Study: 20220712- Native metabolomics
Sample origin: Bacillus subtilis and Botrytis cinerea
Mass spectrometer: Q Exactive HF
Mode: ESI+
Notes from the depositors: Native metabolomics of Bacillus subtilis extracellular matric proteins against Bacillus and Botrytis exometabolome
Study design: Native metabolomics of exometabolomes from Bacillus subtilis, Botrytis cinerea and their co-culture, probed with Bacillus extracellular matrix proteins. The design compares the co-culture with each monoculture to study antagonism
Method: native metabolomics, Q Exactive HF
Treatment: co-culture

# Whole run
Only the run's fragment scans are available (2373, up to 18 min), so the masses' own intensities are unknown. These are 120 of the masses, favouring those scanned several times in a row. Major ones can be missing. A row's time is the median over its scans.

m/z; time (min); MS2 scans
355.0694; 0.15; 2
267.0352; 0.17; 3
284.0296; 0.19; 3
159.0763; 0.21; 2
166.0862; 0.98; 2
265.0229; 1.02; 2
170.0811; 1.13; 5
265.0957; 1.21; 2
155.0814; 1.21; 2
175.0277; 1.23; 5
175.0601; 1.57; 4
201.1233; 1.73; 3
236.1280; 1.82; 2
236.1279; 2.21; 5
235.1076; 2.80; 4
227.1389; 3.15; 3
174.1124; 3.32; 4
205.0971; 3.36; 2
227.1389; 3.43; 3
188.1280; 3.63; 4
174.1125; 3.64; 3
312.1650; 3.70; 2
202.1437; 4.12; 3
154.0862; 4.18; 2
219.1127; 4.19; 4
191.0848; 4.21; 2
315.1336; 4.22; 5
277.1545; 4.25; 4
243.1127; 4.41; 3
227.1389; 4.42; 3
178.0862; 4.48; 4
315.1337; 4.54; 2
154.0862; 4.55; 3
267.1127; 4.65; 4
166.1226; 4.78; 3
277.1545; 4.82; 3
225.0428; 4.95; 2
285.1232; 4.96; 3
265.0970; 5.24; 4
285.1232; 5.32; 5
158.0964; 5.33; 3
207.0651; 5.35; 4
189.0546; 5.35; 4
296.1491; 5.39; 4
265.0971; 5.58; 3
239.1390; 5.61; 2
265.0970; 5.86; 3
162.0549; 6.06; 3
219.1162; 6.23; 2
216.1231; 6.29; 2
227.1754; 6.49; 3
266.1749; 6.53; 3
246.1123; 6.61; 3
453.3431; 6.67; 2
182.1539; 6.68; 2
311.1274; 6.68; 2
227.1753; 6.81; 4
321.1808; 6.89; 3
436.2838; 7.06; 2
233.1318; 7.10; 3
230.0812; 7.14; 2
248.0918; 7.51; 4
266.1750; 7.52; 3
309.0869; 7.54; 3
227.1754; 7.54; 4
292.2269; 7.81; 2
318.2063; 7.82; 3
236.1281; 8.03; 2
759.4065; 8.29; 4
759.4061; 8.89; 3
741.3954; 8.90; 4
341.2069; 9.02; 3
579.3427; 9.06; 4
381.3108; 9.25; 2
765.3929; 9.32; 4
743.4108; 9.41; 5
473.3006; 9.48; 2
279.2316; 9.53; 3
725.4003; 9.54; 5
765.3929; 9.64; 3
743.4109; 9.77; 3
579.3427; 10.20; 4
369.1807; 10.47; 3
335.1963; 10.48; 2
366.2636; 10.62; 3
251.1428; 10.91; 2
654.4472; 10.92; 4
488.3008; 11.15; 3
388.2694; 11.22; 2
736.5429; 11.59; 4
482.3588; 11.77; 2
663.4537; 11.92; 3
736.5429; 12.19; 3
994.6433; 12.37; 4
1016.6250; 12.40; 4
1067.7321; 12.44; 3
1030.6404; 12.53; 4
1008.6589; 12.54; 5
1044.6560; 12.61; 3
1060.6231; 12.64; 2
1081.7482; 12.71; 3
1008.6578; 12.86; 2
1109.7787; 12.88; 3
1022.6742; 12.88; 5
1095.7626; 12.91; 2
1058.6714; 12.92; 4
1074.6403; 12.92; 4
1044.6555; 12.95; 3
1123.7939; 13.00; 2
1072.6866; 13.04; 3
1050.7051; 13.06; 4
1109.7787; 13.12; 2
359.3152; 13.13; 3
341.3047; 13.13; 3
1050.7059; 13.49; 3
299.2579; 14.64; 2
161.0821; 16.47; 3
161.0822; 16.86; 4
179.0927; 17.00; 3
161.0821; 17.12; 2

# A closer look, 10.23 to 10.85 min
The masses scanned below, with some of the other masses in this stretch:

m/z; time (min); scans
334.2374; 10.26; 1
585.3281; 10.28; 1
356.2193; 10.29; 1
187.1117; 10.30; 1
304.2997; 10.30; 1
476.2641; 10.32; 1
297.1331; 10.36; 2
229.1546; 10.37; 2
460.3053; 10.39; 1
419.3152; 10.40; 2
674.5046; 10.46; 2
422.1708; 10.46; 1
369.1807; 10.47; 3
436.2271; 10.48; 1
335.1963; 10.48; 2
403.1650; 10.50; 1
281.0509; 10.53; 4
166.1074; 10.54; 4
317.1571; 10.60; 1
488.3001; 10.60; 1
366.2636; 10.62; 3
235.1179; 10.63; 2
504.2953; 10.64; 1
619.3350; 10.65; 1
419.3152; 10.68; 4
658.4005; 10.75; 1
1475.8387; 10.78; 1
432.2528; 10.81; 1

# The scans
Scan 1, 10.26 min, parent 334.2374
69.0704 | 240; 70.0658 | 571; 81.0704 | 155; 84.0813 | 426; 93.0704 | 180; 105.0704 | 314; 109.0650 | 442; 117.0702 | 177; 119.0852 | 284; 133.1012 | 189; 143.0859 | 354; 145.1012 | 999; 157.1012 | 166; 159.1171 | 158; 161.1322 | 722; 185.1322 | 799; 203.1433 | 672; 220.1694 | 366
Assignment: Ion formula C20H32NO3+; adduct and structure open. (p = 1.00)

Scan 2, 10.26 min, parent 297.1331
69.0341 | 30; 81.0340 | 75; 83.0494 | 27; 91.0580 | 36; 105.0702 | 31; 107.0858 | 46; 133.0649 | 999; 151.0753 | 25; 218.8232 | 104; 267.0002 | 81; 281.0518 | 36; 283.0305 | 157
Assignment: Assigned ions: 133.0649 C9H9O+, 107.0858 C8H11+, 81.0340 C5H5O+. Likely formula C15H20O6 ([M+H]+, ion C15H21O6+). (p = 0.92)

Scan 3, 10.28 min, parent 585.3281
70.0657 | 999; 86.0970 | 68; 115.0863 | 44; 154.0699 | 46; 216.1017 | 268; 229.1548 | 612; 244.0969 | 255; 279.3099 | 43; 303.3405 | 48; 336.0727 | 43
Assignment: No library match. Formula candidates: C31H45N4O7+ 0.12. Low-mass fragments fit 86.0970 C5H12N+, 70.0657 C4H8N+. Possible markers: 70.0657 (proline immonium).

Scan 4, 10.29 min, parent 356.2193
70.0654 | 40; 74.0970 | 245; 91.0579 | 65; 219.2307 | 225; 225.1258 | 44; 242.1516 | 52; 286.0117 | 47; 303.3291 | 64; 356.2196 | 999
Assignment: Ion formula C20H31NNaO3+; adduct and structure open. Another ion of the same compound would help confirm this.

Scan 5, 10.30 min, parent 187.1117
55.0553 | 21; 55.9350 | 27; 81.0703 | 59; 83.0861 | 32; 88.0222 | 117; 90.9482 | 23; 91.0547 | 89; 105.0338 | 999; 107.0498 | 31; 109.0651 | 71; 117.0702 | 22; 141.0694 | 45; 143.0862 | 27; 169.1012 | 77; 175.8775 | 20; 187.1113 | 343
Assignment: Assigned ions: 169.1012 C13H13+, 109.0651 C7H9O+, 105.0338 C7H5O+, 91.0547 C7H7+. Ion formula C13H15O+; adduct and structure open. (p = 0.99)

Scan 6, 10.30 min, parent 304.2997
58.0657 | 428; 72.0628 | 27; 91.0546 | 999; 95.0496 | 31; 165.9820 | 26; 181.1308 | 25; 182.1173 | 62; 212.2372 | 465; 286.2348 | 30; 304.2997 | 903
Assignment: Assigned product ions: 212.2372 C14H30N+, 91.0546 C7H7+. [M]+ of C21H38N: Benzododecinium, CCCCCCCCCCCC[N+](C)(C)Cc1ccccc1, or an isomer much like it. (p = 0.97)

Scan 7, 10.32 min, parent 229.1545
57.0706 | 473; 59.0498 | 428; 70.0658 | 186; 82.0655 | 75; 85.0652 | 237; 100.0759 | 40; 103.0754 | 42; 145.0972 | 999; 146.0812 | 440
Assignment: Likely formula C11H20N2O3 ([M+H]+, ion C11H21N2O3+). (p = 0.72).
Candidates for C11H20N2O3 [M+H]+, with the chance of each: Oximoaspergillimide, CC(C)CC(=O)NC(=O)C(CC(C)C)=NO, p=35% | other, p=65%

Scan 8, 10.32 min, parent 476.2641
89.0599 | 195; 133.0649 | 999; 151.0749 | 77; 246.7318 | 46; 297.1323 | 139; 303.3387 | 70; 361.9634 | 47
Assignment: Assigned product ions: 151.0749 C9H11O2+, 133.0649 C9H9O+. Ion formula probably C26H38NO7+. (p = 0.75)

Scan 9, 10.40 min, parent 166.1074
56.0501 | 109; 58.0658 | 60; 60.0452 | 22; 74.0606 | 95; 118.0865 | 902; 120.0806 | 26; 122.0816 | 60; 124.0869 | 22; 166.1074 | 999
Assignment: Assigned product ions: 118.0865 C5H12NO2+, 56.0501 C3H6N+. [M+H]+ of C6H15NO4; best candidate, uncertain: 2-hydroxy-N,N-bis(2-hydroxyethyl)ethanamine oxide, [O-][N+](CCO)(CCO)CCO. (p = 0.63).
Candidates for C6H15NO4 [M+H]+, with the chance of each: 2-hydroxy-N,N-bis(2-hydroxyethyl)ethanamine oxide, [O-][N+](CCO)(CCO)CCO, p=63% | other, p=37%

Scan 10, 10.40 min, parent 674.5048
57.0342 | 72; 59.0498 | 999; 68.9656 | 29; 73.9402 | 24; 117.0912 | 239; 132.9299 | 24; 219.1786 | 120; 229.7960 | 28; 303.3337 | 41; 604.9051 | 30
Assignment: Best structure, with high confidence: PPG (11), CC(O)COC(C)COC(C)COC(C)COC(C)COC(C)COC(C)COC(C)COC(C)COC(C)COC(C)CO (C33H68O12, [M+NH4]+). (p = 0.90).
Candidates for C33H68O12 [M+NH4]+, with the chance of each: PPG (11), CC(O)COC(C)COC(C)COC(C)COC(C)COC(C)COC(C)COC(C)COC(C)COC(C)COC(C)CO, p=90% | other, p=10%

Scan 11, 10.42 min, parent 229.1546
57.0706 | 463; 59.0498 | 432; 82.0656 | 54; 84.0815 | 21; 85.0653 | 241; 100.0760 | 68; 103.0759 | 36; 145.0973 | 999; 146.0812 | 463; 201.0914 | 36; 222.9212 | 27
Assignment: Assigned ions: 146.0812 C6H12NO3+, 145.0973 C6H13N2O2+, 57.0706 C4H9+. Likely formula C11H20N2O3 ([M+H]+, ion C11H21N2O3+). (p = 0.72).
Candidates for C11H20N2O3 [M+H]+, with the chance of each: Oximoaspergillimide, CC(C)CC(=O)NC(=O)C(CC(C)C)=NO, p=35% | other, p=65%

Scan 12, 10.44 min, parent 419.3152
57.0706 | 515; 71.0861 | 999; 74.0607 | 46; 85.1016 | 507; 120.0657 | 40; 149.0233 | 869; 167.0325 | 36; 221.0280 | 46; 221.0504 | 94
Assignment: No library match. No confident formula. Low-mass fragments fit 149.0233 C8H5O3+, 85.1016 C6H13+, 71.0861 C5H11+. Possible markers: 149.0233 (phthalate).

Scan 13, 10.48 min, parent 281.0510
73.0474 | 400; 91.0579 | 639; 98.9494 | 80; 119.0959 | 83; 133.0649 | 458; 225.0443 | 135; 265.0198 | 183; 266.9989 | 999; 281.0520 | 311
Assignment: Likely siloxane background ion. (p = 0.95)

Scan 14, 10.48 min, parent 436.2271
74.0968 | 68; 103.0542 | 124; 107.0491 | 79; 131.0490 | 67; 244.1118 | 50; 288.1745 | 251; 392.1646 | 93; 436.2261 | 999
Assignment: Assigned ions: 288.1745 C21H22N+, 103.0542 C8H7+. Ion formula probably C30H30NO2+. (p = 0.57)

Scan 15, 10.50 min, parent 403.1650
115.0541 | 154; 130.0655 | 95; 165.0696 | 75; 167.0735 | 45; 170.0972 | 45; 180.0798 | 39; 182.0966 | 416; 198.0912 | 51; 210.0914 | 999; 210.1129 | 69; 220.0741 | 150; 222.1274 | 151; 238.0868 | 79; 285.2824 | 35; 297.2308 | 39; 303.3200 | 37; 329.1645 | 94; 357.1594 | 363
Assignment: Fragment formulas: 357.1594 C23H21N2O2+, 222.1274 C16H16N+, 210.0914 C14H12NO+, 182.0966 C13H12N+, 130.0655 C9H8N+, 115.0541 C9H7+. Likely formula C24H22N2O4 ([M+H]+, ion C24H23N2O4+). (p = 0.85)

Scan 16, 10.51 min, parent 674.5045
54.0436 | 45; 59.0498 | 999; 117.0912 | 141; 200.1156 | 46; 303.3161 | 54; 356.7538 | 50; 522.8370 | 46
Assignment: Assigned ions: 117.0912 C6H13O2+, 59.0498 C3H7O+. Ion formula probably C33H72NO12+. (p = 0.51).
Candidates for C33H68O12 [M+NH4]+, with the chance of each: PPG (11), CC(O)COC(C)COC(C)COC(C)COC(C)COC(C)COC(C)COC(C)COC(C)COC(C)COC(C)CO, p=20% | other, p=80%

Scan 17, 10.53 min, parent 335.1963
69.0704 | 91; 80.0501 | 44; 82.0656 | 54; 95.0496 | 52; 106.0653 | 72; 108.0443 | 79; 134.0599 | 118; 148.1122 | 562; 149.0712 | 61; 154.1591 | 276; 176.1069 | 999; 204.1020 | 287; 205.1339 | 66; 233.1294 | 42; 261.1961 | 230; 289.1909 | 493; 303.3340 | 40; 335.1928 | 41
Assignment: Fragments: 289.1909 C17H25N2O2+, 204.1020 C12H14NO2+, 176.1069 C11H14NO+, 148.1122 C10H14N+. Likely formula C18H26N2O4 ([M+H]+, ion C18H27N2O4+). (p = 0.86)

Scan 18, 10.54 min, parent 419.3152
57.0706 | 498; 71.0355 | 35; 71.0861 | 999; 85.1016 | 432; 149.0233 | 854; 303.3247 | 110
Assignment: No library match. No confident formula. Low-mass fragments fit 149.0233 C8H5O3+, 85.1016 C6H13+, 71.0861 C5H11+. Possible markers: 149.0233 (phthalate).

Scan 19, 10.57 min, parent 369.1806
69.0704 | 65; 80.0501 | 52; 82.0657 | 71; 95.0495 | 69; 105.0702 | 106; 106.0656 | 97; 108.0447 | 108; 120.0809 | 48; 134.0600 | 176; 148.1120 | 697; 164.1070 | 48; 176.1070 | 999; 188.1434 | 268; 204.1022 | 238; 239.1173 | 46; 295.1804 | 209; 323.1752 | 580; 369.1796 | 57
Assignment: Peaks explained: 323.1752 C20H23N2O2+, 295.1804 C19H23N2O+, 204.1022 C12H14NO2+, 188.1434 C13H18N+, 176.1070 C11H14NO+, 148.1120 C10H14N+. Likely formula C21H24N2O4 ([M+H]+, ion C21H25N2O4+). (p = 0.80) Likely class: Carboxylic acids and derivatives.

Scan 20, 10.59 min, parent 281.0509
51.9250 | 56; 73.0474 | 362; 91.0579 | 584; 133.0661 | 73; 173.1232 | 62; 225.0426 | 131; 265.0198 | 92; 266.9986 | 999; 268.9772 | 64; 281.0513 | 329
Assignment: Likely siloxane background ion. (p = 0.95)

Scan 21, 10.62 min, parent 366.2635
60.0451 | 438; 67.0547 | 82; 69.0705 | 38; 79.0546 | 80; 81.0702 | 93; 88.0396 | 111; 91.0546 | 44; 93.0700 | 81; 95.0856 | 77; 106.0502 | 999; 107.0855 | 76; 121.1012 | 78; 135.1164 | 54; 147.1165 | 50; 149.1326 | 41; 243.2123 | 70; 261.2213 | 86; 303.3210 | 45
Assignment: Assigned product ions: 106.0502 C3H8NO3+, 88.0396 C3H6NO2+, 81.0702 C6H9+, 60.0451 C2H6NO+. Likely formula C21H35NO4 ([M+H]+, ion C21H36NO4+). (p = 0.99) Likely class: Carboxylic acids and derivatives.

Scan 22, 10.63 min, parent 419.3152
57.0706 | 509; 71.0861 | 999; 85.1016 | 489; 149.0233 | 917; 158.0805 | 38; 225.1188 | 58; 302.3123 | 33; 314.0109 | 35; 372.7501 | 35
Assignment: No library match. No confident formula. Low-mass fragments fit 149.0233 C8H5O3+, 85.1016 C6H13+, 71.0861 C5H11+. Possible markers: 149.0233 (phthalate).

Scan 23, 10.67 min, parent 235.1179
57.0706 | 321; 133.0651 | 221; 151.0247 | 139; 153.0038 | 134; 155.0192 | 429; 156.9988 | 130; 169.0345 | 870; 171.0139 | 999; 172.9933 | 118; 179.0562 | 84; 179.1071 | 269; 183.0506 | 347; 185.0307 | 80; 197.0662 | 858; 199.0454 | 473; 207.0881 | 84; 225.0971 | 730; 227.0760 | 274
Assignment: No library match. No confident formula.

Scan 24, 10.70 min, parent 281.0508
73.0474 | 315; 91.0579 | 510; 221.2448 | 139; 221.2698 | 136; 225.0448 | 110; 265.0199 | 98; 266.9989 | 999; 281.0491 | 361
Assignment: Likely siloxane background ion. (p = 0.95)

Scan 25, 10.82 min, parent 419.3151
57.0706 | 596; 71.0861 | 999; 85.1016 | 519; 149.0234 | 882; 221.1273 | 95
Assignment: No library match. No confident formula. Low-mass fragments fit 85.1016 C6H13+, 71.0861 C5H11+.

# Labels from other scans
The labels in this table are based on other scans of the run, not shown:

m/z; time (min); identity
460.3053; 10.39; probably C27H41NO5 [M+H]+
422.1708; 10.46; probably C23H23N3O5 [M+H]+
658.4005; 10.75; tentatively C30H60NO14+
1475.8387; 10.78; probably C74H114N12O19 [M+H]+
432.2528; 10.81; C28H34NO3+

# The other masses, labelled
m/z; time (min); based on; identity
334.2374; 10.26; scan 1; C20H32NO3+
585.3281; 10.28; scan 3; not assigned
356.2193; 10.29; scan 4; probably C20H31NNaO3+
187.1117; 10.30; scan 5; C13H15O+
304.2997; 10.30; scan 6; Benzododecinium or an isomer, C21H38N [M]+, usually a lab contaminant
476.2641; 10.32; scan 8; tentatively C26H38NO7+
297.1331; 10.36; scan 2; probably C15H20O6 [M+H]+
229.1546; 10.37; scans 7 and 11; probably C11H20N2O3 [M+H]+
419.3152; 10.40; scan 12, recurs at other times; not assigned (perhaps background, or a peak's tail)
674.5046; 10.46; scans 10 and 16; PPG (11), C33H68O12 [M+NH4]+, usually a lab contaminant
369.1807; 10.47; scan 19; probably C21H24N2O4 [M+H]+
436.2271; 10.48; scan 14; tentatively C30H30NO2+
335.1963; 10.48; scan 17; probably C18H26N2O4 [M+H]+
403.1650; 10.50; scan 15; probably C24H22N2O4 [M+H]+
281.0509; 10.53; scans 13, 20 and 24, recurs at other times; probably a siloxane background ion (perhaps background, or a peak's tail)
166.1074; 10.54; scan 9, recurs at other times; tentatively 2-hydroxy-N,N-bis(2-hydroxyethyl)ethanamine oxide, C6H15NO4 [M+H]+, usually a lab contaminant (perhaps background, or a peak's tail)
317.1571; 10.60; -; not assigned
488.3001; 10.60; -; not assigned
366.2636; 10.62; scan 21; probably C21H35NO4 [M+H]+
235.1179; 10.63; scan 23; not assigned
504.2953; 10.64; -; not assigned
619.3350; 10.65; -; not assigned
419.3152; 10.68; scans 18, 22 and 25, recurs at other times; not assigned (perhaps background, or a peak's tail)